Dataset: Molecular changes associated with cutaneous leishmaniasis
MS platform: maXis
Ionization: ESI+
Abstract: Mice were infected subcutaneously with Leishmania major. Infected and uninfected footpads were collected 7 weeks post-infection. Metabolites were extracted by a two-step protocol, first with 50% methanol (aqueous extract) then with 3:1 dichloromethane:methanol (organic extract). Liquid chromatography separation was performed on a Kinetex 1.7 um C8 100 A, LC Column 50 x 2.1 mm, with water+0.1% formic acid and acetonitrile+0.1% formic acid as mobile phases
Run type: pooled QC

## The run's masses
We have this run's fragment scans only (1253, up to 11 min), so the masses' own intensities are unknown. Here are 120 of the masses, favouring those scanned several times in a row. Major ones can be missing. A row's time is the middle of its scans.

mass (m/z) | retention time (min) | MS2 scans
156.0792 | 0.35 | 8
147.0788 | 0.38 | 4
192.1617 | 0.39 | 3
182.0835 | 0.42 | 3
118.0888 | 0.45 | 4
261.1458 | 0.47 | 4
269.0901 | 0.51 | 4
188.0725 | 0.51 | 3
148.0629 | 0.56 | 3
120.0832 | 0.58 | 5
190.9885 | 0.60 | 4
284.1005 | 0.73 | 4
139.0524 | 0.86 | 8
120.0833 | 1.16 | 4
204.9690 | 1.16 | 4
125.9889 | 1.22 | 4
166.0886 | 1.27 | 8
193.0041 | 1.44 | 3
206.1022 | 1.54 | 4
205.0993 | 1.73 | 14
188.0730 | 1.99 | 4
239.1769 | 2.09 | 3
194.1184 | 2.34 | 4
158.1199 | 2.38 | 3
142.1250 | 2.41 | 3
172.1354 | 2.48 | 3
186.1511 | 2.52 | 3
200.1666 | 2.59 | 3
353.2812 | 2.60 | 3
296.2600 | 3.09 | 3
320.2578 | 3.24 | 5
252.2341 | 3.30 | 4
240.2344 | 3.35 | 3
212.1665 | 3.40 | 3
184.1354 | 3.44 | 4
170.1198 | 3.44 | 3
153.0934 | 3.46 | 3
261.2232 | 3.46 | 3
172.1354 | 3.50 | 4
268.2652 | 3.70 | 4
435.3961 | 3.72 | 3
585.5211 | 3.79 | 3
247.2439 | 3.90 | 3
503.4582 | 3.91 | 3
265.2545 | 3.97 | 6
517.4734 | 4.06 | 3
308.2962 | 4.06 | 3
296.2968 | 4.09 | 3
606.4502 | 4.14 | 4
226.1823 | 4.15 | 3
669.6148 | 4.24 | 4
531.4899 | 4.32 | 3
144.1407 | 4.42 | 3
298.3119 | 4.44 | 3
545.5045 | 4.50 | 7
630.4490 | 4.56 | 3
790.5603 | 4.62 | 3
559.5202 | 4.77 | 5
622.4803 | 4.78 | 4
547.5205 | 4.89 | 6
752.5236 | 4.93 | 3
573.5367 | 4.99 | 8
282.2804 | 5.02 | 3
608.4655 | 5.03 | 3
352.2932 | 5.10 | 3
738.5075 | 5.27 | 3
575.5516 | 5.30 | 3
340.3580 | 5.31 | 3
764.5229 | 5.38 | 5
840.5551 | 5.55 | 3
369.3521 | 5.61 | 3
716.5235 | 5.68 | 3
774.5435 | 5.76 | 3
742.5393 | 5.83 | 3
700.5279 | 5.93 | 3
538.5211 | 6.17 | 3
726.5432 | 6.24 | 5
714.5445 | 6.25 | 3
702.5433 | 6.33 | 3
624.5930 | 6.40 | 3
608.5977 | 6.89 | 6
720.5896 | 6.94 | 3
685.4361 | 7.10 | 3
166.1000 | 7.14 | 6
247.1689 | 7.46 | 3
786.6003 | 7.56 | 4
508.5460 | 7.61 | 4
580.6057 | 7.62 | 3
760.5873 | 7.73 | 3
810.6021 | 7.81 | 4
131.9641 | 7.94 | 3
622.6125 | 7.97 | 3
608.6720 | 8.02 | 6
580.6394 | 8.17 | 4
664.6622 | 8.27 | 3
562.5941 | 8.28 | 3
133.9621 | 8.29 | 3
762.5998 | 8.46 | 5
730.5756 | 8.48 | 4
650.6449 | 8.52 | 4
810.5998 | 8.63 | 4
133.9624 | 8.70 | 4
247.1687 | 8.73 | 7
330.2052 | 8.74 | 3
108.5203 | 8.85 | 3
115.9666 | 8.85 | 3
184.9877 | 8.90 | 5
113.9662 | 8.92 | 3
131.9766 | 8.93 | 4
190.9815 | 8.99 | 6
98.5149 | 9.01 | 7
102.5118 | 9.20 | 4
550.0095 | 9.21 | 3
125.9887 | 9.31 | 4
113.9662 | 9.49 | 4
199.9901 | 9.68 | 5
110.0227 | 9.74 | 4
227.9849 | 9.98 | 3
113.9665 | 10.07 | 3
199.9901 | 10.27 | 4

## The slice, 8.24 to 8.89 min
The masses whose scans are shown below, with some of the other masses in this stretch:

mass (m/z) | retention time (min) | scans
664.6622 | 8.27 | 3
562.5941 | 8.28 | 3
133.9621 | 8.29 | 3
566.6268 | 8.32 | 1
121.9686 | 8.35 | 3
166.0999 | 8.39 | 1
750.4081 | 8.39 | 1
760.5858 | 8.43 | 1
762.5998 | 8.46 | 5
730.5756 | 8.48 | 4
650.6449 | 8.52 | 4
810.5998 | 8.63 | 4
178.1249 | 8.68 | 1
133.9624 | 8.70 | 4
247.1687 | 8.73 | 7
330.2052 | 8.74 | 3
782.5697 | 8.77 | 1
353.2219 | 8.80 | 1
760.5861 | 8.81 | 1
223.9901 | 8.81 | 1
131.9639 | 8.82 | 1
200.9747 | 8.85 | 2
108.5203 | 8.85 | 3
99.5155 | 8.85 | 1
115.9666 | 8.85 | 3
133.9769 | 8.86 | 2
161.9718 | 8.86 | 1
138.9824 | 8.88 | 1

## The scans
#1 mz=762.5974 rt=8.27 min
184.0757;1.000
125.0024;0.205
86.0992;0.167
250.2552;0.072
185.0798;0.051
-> [M+H]+ of PC 34:0, C42H84NO8P.
Peaks:
  184.0757 C12H10NO+
  250.2552 C17H32N+

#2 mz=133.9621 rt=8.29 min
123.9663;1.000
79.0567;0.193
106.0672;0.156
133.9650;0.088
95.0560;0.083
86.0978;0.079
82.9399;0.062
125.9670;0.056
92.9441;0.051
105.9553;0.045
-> Likely inorganic or metal-containing ion.

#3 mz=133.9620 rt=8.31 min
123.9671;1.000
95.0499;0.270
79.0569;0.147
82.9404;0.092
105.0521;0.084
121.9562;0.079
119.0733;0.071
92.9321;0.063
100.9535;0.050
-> Likely inorganic or metal-containing ion.

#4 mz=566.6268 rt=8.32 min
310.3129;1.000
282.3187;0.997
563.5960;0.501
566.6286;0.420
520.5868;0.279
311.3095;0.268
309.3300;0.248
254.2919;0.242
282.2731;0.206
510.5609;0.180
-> Mass differences fit C2H6O to 520.5868. No formula scored well. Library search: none.

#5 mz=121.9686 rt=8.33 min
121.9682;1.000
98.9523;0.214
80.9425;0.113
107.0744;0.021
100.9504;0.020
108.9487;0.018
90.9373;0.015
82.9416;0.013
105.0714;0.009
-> Likely inorganic or metal-containing ion.

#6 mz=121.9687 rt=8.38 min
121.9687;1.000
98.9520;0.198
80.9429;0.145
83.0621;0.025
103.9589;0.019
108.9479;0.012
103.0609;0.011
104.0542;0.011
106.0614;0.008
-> Likely inorganic or metal-containing ion.

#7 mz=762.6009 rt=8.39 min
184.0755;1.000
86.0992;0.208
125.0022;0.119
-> PC 34:0, C42H84NO8P, [M+H]+; phosphatidylcholine by its class-specific fragments.
Peaks:
  184.0755 C12H10NO+

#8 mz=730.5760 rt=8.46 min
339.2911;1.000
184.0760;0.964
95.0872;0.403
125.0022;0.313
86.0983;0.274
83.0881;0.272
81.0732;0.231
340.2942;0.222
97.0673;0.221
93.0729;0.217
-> Ion formula C41H81NO7P+; adduct and structure open. This scan alone may not settle the call.

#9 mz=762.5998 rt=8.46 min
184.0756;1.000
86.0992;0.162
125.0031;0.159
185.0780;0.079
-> phosphatidylcholine; PC 34:0; C42H84NO8P; [M+H]+. Sum composition; the individual chains are not resolved.
Peaks:
  184.0756 C12H10NO+

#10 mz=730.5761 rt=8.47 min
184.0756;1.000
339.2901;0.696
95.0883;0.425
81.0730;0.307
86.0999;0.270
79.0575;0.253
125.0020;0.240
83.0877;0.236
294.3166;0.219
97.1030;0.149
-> Ion formula C41H81NO7P+; adduct and structure open. This scan alone may not settle the call.
Peaks:
  184.0756 C12H10NO+
  294.3166 C20H40N+
  339.2901 C21H39O3+

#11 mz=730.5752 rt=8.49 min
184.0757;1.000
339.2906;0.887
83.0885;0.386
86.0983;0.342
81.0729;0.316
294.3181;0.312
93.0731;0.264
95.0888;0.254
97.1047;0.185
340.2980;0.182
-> Ion formula C41H81NO7P+; adduct and structure open. Likely class: Glycerophospholipids.
Peaks:
  184.0757 C12H10NO+
  294.3181 C20H40N+
  339.2906 C21H39O3+

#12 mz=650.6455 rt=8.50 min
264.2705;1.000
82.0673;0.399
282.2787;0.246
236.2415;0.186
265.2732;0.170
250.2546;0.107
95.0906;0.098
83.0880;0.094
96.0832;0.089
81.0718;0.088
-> Fragments are those of a ceramide. Mass fits Cer 18:1;O2/24:0, C42H83NO3, as [M+H]+.
Peaks:
  250.2546 C17H32N+
  264.2705 C18H34N+
  282.2787 C18H36NO+

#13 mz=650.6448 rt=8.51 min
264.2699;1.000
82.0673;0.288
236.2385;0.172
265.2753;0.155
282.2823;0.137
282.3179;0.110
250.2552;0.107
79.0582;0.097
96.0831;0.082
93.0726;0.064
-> Fragments are those of a ceramide. Mass fits Cer 18:1;O2/24:0, C42H83NO3, as [M+H]+.
Peaks:
  236.2385 C16H30N+
  250.2552 C17H32N+
  264.2699 C18H34N+
  282.3179 C19H40N+

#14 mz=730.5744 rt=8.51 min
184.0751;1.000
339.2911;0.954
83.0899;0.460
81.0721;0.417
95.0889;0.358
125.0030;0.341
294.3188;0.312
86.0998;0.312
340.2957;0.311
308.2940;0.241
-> Ion formula C41H81NO7P+; adduct and structure open. This scan alone may not settle the call.
Peaks:
  308.2940 C20H38NO+
  339.2911 C21H39O3+

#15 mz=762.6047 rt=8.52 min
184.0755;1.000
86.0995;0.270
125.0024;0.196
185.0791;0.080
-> Level 3: PC 34:0 | C42H84NO8P | [M+H]+.
Peaks:
  184.0755 C12H10NO+

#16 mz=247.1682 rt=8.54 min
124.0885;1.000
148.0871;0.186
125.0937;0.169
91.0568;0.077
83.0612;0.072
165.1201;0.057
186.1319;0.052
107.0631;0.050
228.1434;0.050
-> Ion formula probably C16H23O2+. This scan alone may not settle the call.

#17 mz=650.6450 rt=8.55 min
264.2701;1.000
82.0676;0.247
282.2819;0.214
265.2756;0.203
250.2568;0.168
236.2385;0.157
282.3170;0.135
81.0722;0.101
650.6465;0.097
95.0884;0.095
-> Fragments are those of a ceramide. Mass fits Cer 18:1;O2/24:0, C42H83NO3, as [M+H]+.
Peaks:
  236.2385 C16H30N+
  264.2701 C18H34N+
  282.2819 C18H36NO+
  282.3170 C19H40N+
  650.6465 C42H84NO3+ (precursor)

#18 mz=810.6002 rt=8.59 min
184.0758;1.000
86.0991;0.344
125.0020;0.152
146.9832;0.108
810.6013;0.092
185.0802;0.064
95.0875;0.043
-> Likely formula C46H84NO8P ([M+H]+, ion C46H85NO8P+).
Peaks:
  146.9832 C4H4O4P+
  184.0758 C12H10NO+
  810.6013 C46H85NO8P+ (precursor)

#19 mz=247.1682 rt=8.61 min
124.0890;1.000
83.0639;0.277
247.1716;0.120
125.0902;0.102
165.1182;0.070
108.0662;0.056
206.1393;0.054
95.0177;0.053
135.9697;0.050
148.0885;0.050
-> Ion formula probably C12H19N6+. This scan alone may not settle the call. Much of the strong signal is not assigned to this ion.

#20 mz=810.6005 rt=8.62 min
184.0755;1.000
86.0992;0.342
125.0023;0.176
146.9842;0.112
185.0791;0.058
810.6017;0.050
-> Likely formula C46H84NO8P ([M+H]+, ion C46H85NO8P+).
Peaks:
  146.9842 C4H4O4P+
  184.0755 C12H10NO+

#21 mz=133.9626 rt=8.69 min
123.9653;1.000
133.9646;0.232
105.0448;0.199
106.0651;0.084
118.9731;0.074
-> Likely inorganic or metal-containing ion. This scan alone may not settle the call.

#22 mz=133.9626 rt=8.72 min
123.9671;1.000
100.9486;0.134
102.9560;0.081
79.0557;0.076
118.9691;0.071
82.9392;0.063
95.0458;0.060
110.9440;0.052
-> Likely inorganic or metal-containing ion.

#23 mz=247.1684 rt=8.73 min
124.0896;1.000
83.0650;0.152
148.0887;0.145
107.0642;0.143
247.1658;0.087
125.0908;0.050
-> Ion formula probably C12H19N6+. This spectrum alone may not be enough to confirm it. Much of the strong signal is not assigned to this ion.

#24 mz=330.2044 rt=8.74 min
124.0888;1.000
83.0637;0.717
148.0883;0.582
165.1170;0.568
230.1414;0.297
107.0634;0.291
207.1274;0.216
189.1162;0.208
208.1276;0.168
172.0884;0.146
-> No formula scored well. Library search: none.

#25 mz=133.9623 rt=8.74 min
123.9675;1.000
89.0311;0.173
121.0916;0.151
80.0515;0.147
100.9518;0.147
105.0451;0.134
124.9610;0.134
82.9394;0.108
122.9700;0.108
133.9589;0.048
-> Likely inorganic or metal-containing ion. This scan alone may not settle the call.

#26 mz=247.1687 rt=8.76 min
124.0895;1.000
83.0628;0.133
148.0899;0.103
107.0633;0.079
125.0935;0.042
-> The ion at 124.0895 would be the monomer if this is a proton-bound dimer. Tentative formulas, best first: C16H23O2+, score 0.40. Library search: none.

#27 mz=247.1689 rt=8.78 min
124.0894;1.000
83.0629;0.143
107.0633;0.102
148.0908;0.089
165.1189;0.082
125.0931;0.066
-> The ion at 124.0894 would be the monomer if this is a proton-bound dimer. Tentative formulas, best first: C16H23O2+, score 0.24. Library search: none.

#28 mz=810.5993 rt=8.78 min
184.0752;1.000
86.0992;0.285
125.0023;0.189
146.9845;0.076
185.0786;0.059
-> Likely formula C46H84NO8P ([M+H]+, ion C46H85NO8P+). Likely class: Glycerophospholipids.
Peaks:
  146.9845 C4H4O4P+
  184.0752 C12H10NO+

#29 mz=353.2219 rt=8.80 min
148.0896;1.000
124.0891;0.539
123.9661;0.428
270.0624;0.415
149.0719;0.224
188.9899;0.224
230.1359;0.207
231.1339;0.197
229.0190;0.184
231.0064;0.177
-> Ion formula probably C22H29N2O2+. Much of the strong signal is not assigned to this ion.

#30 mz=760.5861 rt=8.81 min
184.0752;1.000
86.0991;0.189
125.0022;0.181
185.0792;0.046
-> [M+H]+ of PC 34:1, C42H82NO8P (rule-based lipid annotation).
Peaks:
  184.0752 C12H10NO+

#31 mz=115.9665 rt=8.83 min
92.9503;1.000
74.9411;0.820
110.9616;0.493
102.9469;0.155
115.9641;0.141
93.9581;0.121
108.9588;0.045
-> Likely inorganic or metal-containing ion.

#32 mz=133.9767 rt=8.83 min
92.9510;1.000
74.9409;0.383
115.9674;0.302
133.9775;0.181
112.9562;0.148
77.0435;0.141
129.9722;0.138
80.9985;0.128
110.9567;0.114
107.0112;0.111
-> Likely inorganic or metal-containing ion.

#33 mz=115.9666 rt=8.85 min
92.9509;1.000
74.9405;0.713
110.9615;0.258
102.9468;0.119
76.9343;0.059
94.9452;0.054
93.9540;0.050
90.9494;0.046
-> Likely inorganic or metal-containing ion.

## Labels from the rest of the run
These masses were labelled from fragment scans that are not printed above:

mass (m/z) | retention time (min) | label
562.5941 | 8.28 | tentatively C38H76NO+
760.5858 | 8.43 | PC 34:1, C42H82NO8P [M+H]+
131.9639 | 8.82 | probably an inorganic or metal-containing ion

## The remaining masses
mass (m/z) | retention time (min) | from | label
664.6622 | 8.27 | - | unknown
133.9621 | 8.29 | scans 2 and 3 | probably an inorganic or metal-containing ion
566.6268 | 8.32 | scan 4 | unknown
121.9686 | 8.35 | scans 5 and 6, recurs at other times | probably an inorganic or metal-containing ion (perhaps background, or a peak's tail)
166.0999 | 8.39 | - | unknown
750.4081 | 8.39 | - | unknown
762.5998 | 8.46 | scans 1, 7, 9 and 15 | PC 34:0, C42H84NO8P [M+H]+
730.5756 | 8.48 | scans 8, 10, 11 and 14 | probably C41H81NO7P+
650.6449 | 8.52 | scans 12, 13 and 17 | Cer 18:1;O2/24:0, C42H83NO3 [M+H]+
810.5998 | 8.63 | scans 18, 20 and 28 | probably C46H84NO8P [M+H]+
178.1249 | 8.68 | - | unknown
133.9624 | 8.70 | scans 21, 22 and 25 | probably an inorganic or metal-containing ion
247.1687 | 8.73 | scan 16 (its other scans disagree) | tentatively C16H23O2+
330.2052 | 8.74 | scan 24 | unknown
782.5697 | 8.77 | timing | probably [M+Na]+ of the molecule that gives 760.5861 (PC 34:1)
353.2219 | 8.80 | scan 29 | tentatively C22H29N2O2+ (the spectrum may be mixed)
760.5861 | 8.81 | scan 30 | PC 34:1, C42H82NO8P [M+H]+
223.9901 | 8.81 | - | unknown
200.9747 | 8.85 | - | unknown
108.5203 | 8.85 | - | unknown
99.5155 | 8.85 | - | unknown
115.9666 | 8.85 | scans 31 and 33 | probably an inorganic or metal-containing ion
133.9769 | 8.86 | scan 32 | probably an inorganic or metal-containing ion
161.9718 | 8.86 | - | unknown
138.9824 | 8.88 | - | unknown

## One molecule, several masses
- At 8.81 min, 2 masses probably come from one molecule, PC 34:1 (C42H82NO8P): 760.5861 [M+H]+ and 782.5697 [M+Na]+.